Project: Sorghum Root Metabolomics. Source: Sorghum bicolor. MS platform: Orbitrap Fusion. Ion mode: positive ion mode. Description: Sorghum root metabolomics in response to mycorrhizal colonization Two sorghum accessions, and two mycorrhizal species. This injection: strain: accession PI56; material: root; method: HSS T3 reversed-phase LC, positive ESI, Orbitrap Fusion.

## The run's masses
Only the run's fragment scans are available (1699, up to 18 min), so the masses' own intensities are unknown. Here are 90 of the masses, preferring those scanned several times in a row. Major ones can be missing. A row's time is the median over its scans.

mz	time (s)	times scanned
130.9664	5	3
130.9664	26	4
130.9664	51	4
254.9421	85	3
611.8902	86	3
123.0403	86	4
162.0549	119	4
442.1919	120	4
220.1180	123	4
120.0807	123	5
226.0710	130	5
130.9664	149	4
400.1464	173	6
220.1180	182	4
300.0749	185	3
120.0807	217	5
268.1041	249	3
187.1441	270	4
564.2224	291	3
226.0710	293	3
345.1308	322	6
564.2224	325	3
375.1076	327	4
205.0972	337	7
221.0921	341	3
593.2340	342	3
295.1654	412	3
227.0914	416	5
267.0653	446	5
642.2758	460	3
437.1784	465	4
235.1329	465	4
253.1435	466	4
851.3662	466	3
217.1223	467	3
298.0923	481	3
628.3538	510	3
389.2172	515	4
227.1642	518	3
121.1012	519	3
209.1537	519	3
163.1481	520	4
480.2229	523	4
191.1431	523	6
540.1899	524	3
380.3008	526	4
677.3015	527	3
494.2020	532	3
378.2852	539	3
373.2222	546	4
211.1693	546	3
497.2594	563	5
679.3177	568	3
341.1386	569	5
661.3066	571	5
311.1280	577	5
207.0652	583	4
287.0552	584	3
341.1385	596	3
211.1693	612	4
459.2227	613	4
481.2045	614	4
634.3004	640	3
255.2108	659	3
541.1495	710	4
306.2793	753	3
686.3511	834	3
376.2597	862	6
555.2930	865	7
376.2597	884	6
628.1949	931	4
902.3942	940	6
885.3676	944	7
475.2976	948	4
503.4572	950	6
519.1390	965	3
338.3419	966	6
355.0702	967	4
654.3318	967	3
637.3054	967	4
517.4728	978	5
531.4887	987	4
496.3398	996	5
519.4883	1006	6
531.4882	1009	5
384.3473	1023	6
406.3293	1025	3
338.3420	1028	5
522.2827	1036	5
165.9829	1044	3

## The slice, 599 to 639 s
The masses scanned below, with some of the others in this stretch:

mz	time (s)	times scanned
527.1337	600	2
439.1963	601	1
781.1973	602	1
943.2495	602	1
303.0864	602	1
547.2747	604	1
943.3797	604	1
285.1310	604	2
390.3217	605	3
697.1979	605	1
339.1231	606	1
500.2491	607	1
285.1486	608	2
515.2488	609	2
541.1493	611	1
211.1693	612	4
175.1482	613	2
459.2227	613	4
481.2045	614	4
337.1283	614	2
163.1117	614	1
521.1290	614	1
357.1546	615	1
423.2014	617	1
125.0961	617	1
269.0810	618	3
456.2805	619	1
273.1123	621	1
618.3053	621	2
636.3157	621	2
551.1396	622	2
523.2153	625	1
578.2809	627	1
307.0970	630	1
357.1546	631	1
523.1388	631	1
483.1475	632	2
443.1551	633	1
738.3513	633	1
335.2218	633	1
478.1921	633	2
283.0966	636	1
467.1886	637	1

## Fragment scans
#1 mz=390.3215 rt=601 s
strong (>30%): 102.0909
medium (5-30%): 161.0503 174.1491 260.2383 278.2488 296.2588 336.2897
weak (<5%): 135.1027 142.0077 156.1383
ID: Likely formula C21H43NO5 ([M+H]+, ion C21H44NO5+). Confidence 0.80.
Annotated peaks: 102.0909 C5H12NO+ | 156.1383 C9H18NO+ | 174.1491 C9H20NO2+ | 336.2897 C21H38NO2+

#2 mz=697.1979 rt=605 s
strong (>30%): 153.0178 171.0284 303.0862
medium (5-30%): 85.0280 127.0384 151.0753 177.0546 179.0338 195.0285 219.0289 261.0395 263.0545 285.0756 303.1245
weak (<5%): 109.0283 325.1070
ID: Level 3: related to the [M+H]+ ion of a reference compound, COc1cc(C2CC(=O)c3c(O)cc(OC4OC(COC(=O)CC(C)(O)CC(=O)O)C(O)C(O)C4OC4OC(C)C(O)C(O)C4O)cc3O2)ccc1O, with -C3H6O (-58.0419 Da). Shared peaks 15, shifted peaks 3. Formula C31H36O18, [M+H]+. The formula is firmer than the structure.
Annotated peaks: 85.0280 C4H5O2+ | 109.0283 C6H5O2+ | 127.0384 C6H7O3+ | 151.0753 C9H11O2+ | 153.0178 C7H5O4+ | 171.0284 C7H7O5+ | 177.0546 C10H9O3+ | 179.0338 C9H7O4+ | 195.0285 C9H7O5+ | 219.0289 C11H7O5+ | 261.0395 C13H9O6+ | 285.0756 C16H13O5+ | 303.0862 C16H15O6+

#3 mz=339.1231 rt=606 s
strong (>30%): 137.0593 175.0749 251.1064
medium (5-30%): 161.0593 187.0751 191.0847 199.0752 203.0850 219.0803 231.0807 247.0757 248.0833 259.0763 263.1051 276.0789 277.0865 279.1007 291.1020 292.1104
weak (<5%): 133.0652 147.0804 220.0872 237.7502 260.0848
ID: Composition C20H19O5+; not identified further. Confidence 0.99.
Annotated peaks: 133.0652 C9H9O+ | 137.0593 C8H9O2+ | 147.0804 C10H11O+ | 161.0593 C10H9O2+ | 175.0749 C11H11O2+ | 187.0751 C12H11O2+ | 191.0847 C15H11+ | 199.0752 C13H11O2+ | 203.0850 C16H11+ | 219.0803 C16H11O+ | 248.0833 C17H12O2+• | 251.1064 C17H15O2+ | 263.1051 C18H15O2+ | 279.1007 C18H15O3+

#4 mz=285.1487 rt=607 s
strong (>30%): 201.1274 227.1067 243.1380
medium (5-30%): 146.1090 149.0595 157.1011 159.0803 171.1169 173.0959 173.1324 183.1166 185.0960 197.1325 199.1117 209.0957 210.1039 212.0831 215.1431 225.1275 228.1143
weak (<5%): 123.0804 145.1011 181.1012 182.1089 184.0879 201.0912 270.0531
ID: Composition C18H21O3+; not identified further. Confidence 0.98.
Annotated peaks: 123.0804 C8H11O+ | 145.1011 C11H13+ | 149.0595 C9H9O2+ | 157.1011 C12H13+ | 159.0803 C11H11O+ | 171.1169 C13H15+ | 173.0959 C12H13O+ | 173.1324 C13H17+ | 181.1012 C14H13+ | 183.1166 C14H15+ | 185.0960 C13H13O+ | 197.1325 C15H17+ | 199.1117 C14H15O+ | 201.0912 C13H13O2+ | 201.1274 C14H17O+ | 209.0957 C15H13O+ | 215.1431 C15H19O+ | 225.1275 C16H17O+ | 227.1067 C15H15O2+ | 243.1380 C16H19O2+

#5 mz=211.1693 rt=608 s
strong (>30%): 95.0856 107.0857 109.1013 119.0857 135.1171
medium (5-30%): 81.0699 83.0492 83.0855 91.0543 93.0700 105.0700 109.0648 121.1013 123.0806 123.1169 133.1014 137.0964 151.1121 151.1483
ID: Likely formula C13H22O2 ([M+H]+, ion C13H23O2+). Confidence 0.81.
Annotated peaks: 81.0699 C6H9+ | 83.0492 C5H7O+ | 83.0855 C6H11+ | 91.0543 C7H7+ | 93.0700 C7H9+ | 95.0856 C7H11+ | 105.0700 C8H9+ | 107.0857 C8H11+ | 109.0648 C7H9O+ | 109.1013 C8H13+ | 121.1013 C9H13+ | 123.0806 C8H11O+ | 123.1169 C9H15+ | 133.1014 C10H13+ | 135.1171 C10H15+ | 137.0964 C9H13O+ | 151.1121 C10H15O+ | 151.1483 C11H19+

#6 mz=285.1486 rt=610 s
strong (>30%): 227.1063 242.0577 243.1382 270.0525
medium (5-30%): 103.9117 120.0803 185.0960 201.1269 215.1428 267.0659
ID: Losses from the precursor: C2H2O to 243.1382. Small ions: 120.0803 C8H10N+. Possible markers: 120.0803 (phenylalanine immonium).

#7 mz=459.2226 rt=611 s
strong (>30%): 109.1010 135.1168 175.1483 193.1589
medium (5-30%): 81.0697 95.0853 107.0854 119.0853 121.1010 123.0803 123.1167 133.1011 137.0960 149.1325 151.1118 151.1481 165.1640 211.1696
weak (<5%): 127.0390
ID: Tentatively CC1=CC(=O)CC(C)(C)C1CCC(C)OC1OC(COC(=O)CC(=O)O)C(O)C(O)C1O or a related isomer (C22H34O10, [M+H]+). Confidence 0.69. Class: Fatty Acyls.
Annotated peaks: 81.0697 C6H9+ | 95.0853 C7H11+ | 107.0854 C8H11+ | 109.1010 C8H13+ | 119.0853 C9H11+ | 121.1010 C9H13+ | 123.0803 C8H11O+ | 123.1167 C9H15+ | 127.0390 C6H7O3+ | 133.1011 C10H13+ | 135.1168 C10H15+ | 137.0960 C9H13O+ | 149.1325 C11H17+ | 151.1118 C10H15O+ | 151.1481 C11H19+ | 165.1640 C12H21+ | 175.1483 C13H19+ | 193.1589 C13H21O+ | 211.1696 C13H23O2+

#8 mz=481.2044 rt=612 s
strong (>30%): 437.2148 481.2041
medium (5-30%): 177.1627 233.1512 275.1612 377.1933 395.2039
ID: Appears at about the same time as scan 7, and together they fit one molecule, C22H34O10, as [M+H]+ there and [M+Na]+ here. That would make the ion C22H34NaO10+.

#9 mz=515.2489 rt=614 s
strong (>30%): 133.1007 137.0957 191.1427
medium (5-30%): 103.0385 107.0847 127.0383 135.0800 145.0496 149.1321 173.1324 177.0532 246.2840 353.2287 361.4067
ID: Likely formula C25H38O11 ([M+H]+, ion C25H39O11+). Confidence 0.85.
Annotated peaks: 103.0385 C4H7O3+ | 107.0847 C8H11+ | 127.0383 C6H7O3+ | 133.1007 C10H13+ | 135.0800 C9H11O+ | 137.0957 C9H13O+ | 145.0496 C6H9O4+ | 149.1321 C11H17+ | 173.1324 C13H17+ | 177.0532 C10H9O3+ | 191.1427 C13H19O+
Chance of each structure for C25H38O11 [M+H]+: CC1=CC(=O)CC(C)(C)C1C=CC(C)OC1OC(COC(=O)CC(C)(O)CC(=O)O)C(O)C(O)C1O (in silico) (9%) | CC1=CC(=O)CC(C)(C)C1C=CC(C)OC1OC(CO)C(O)C(OC(=O)CC(C)(O)CC(=O)O)C1O (in silico) (7%) | none of these (84%)

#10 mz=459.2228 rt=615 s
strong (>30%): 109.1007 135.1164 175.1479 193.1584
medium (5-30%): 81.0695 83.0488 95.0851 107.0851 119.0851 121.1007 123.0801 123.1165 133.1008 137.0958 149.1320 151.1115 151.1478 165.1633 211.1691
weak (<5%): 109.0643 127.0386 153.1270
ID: Tentatively CC1=CC(=O)CC(C)(C)C1CCC(C)OC1OC(COC(=O)CC(=O)O)C(O)C(O)C1O or a related isomer (C22H34O10, [M+H]+). Confidence 0.69. Class: Fatty Acyls.
Annotated peaks: 81.0695 C6H9+ | 83.0488 C5H7O+ | 95.0851 C7H11+ | 107.0851 C8H11+ | 109.0643 C7H9O+ | 109.1007 C8H13+ | 119.0851 C9H11+ | 121.1007 C9H13+ | 123.0801 C8H11O+ | 123.1165 C9H15+ | 127.0386 C6H7O3+ | 133.1008 C10H13+ | 135.1164 C10H15+ | 137.0958 C9H13O+ | 149.1320 C11H17+ | 151.1115 C10H15O+ | 151.1478 C11H19+ | 153.1270 C10H17O+ | 165.1633 C12H21+ | 175.1479 C13H19+ | 193.1584 C13H21O+ | 211.1691 C13H23O2+

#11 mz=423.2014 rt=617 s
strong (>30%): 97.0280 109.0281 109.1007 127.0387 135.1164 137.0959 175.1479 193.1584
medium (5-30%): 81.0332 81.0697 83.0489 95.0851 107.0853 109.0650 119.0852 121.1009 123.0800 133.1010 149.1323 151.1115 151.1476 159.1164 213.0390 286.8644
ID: Composition C22H31O8+; not identified further. Confidence 0.99.
Annotated peaks: 81.0332 C5H5O+ | 81.0697 C6H9+ | 83.0489 C5H7O+ | 95.0851 C7H11+ | 97.0280 C5H5O2+ | 107.0853 C8H11+ | 109.0281 C6H5O2+ | 109.0650 C7H9O+ | 109.1007 C8H13+ | 119.0852 C9H11+ | 121.1009 C9H13+ | 123.0800 C8H11O+ | 127.0387 C6H7O3+ | 133.1010 C10H13+ | 135.1164 C10H15+ | 137.0959 C9H13O+ | 149.1323 C11H17+ | 151.1115 C10H15O+ | 151.1476 C11H19+ | 159.1164 C12H15+ | 175.1479 C13H19+ | 193.1584 C13H21O+ | 213.0390 C9H9O6+

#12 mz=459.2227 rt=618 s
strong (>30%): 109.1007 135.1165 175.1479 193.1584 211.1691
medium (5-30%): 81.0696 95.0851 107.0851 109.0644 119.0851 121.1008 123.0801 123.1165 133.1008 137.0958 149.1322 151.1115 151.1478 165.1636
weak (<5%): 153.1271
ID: Tentatively CC1=CC(=O)CC(C)(C)C1CCC(C)OC1OC(COC(=O)CC(=O)O)C(O)C(O)C1O or a related isomer (C22H34O10, [M+H]+). Confidence 0.69. Class: Fatty Acyls.
Annotated peaks: 81.0696 C6H9+ | 95.0851 C7H11+ | 107.0851 C8H11+ | 109.0644 C7H9O+ | 109.1007 C8H13+ | 119.0851 C9H11+ | 121.1008 C9H13+ | 123.0801 C8H11O+ | 123.1165 C9H15+ | 133.1008 C10H13+ | 135.1165 C10H15+ | 137.0958 C9H13O+ | 149.1322 C11H17+ | 151.1115 C10H15O+ | 151.1478 C11H19+ | 153.1271 C10H17O+ | 165.1636 C12H21+ | 175.1479 C13H19+ | 193.1584 C13H21O+ | 211.1691 C13H23O2+

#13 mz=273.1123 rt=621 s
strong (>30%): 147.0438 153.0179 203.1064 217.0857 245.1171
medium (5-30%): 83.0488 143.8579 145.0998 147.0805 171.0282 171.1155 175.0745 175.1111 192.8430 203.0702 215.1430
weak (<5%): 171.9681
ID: Composition C16H17O4+; not identified further. Confidence 0.99.
Annotated peaks: 83.0488 C5H7O+ | 145.0998 C11H13+ | 147.0438 C9H7O2+ | 147.0805 C10H11O+ | 153.0179 C7H5O4+ | 171.1155 C13H15+ | 175.0745 C11H11O2+ | 175.1111 C12H15O+ | 203.0702 C12H11O3+ | 203.1064 C13H15O2+ | 217.0857 C13H13O3+ | 245.1171 C15H17O3+

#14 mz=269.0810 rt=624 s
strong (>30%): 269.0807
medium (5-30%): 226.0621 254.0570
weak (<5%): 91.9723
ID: Likely formula C16H12O4 ([M+H]+, ion C16H13O4+). Confidence 0.81.
Annotated peaks: 226.0621 C14H10O3+• | 254.0570 C15H10O4+• | 269.0807 precursor
Chance of each structure for C16H12O4 [M+H]+: Tectochrysin, COc1cc(O)c2c(=O)cc(-c3ccccc3)oc2c1 (27%) | 2-hydroxy-3-methoxy-1-methylanthracene-9,10-dione, COc1cc2c(c(C)c1O)C(=O)c1ccccc1C2=O (3%) | none of these (70%)

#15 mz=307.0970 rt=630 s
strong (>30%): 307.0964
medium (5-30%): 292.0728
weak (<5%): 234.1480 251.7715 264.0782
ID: Composition C19H15O4+; not identified further. Confidence 0.91.
Annotated peaks: 264.0782 C17H12O3+• | 292.0728 C18H12O4+• | 307.0964 precursor

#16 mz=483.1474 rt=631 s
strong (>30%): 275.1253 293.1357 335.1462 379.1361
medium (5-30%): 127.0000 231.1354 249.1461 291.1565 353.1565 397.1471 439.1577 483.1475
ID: Likely formula C20H28O12 ([M+Na]+, ion C20H28NaO12+). Confidence 0.98.
Annotated peaks: 127.0000 C3H4NaO4+ | 231.1354 C13H20NaO2+ | 249.1461 C13H22NaO3+ | 275.1253 C14H20NaO4+ | 291.1565 C15H24NaO4+ | 293.1357 C14H22NaO5+ | 335.1462 C16H24NaO6+ | 353.1565 C16H26NaO7+ | 379.1361 C17H24NaO8+ | 397.1471 C19H25O9+ | 483.1475 precursor

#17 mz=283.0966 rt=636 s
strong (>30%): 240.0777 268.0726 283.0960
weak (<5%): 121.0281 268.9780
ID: Likely formula C17H14O4 ([M+H]+, ion C17H15O4+). Confidence 0.98. Class: Flavonoids.
Annotated peaks: 121.0281 C7H5O2+ | 240.0777 C15H12O3+• | 268.0726 C16H12O4+• | 283.0960 precursor

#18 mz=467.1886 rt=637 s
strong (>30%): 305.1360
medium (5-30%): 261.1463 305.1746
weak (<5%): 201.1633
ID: Likely formula C21H32O10 ([M+Na]+, ion C21H32NaO10+). Confidence 0.97.
Annotated peaks: 201.1633 C15H21+ | 261.1463 C14H22NaO3+ | 305.1360 C15H22NaO5+ | 305.1746 C18H25O4+
Chance of each structure for C21H32O10 [M+Na]+: dihydrophaseic acid 4-O-glucoside, CC(C=CC1(O)C2(C)COC1(C)CC(OC1OC(CO)C(O)C(O)C1O)C2)=CC(=O)O (10%) | none of these (90%)

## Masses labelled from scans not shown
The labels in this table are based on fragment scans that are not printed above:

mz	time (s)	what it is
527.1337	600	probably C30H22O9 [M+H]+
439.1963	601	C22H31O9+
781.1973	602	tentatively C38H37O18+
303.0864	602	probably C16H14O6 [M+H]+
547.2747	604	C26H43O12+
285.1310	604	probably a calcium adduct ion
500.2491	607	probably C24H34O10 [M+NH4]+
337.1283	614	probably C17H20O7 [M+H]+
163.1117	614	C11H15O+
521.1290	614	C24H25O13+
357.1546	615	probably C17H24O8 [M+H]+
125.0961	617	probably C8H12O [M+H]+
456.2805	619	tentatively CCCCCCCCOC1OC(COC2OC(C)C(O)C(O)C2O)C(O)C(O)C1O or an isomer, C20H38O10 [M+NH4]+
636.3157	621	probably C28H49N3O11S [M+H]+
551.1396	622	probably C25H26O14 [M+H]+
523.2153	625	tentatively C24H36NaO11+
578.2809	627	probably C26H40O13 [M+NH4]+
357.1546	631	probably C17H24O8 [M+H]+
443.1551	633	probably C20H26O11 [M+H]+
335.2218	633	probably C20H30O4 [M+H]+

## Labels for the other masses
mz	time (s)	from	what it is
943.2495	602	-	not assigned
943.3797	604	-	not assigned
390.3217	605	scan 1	probably C21H43NO5 [M+H]+
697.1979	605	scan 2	probably C31H36O18 [M+H]+
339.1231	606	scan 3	C20H19O5+
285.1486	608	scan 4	C18H21O3+
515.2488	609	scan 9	probably C25H38O11 [M+H]+
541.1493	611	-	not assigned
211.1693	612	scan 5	probably C13H22O2 [M+H]+
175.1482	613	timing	probably [M+H-2H2O]+ of the molecule that gives 211.1693 (C13H22O2)
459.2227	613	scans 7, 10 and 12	tentatively CC1=CC(=O)CC(C)(C)C1CCC(C)OC1OC(COC(=O)CC(=O)O)C(O)C(O)C1O or an isomer, C22H34O10 [M+H]+
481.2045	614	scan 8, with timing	probably [M+Na]+ of the molecule that gives 459.2227 (C22H34O10)
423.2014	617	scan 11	C22H31O8+
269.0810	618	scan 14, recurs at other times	probably C16H12O4 [M+H]+ (perhaps background, or a peak's tail)
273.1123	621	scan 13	C16H17O4+
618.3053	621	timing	probably [M+H-H2O]+ of the molecule that gives 636.3157 (C28H49N3O11S)
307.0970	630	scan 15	C19H15O4+
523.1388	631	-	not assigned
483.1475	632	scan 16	probably C20H28O12 [M+Na]+
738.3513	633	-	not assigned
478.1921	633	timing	probably [M+NH4]+ of the molecule that gives 483.1475 (C20H28O12)
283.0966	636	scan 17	probably C17H14O4 [M+H]+
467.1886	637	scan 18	probably C21H32O10 [M+Na]+

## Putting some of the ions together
- At 612 s, 2 masses probably come from one molecule, C13H22O2: 211.1693 [M+H]+ and 175.1482 [M+H-2H2O]+.
- At 613 s, 2 masses probably come from one molecule, tentatively CC1=CC(=O)CC(C)(C)C1CCC(C)OC1OC(COC(=O)CC(=O)O)C(O)C(O)C1O or an isomer (C22H34O10): 459.2227 [M+H]+ and 481.2045 [M+Na]+.
- At 621 s, 2 masses probably come from one molecule, C28H49N3O11S: 636.3157 [M+H]+ and 618.3053 [M+H-H2O]+.
- At 632 s, 2 masses probably come from one molecule, C20H28O12: 483.1475 [M+Na]+ and 478.1921 [M+NH4]+.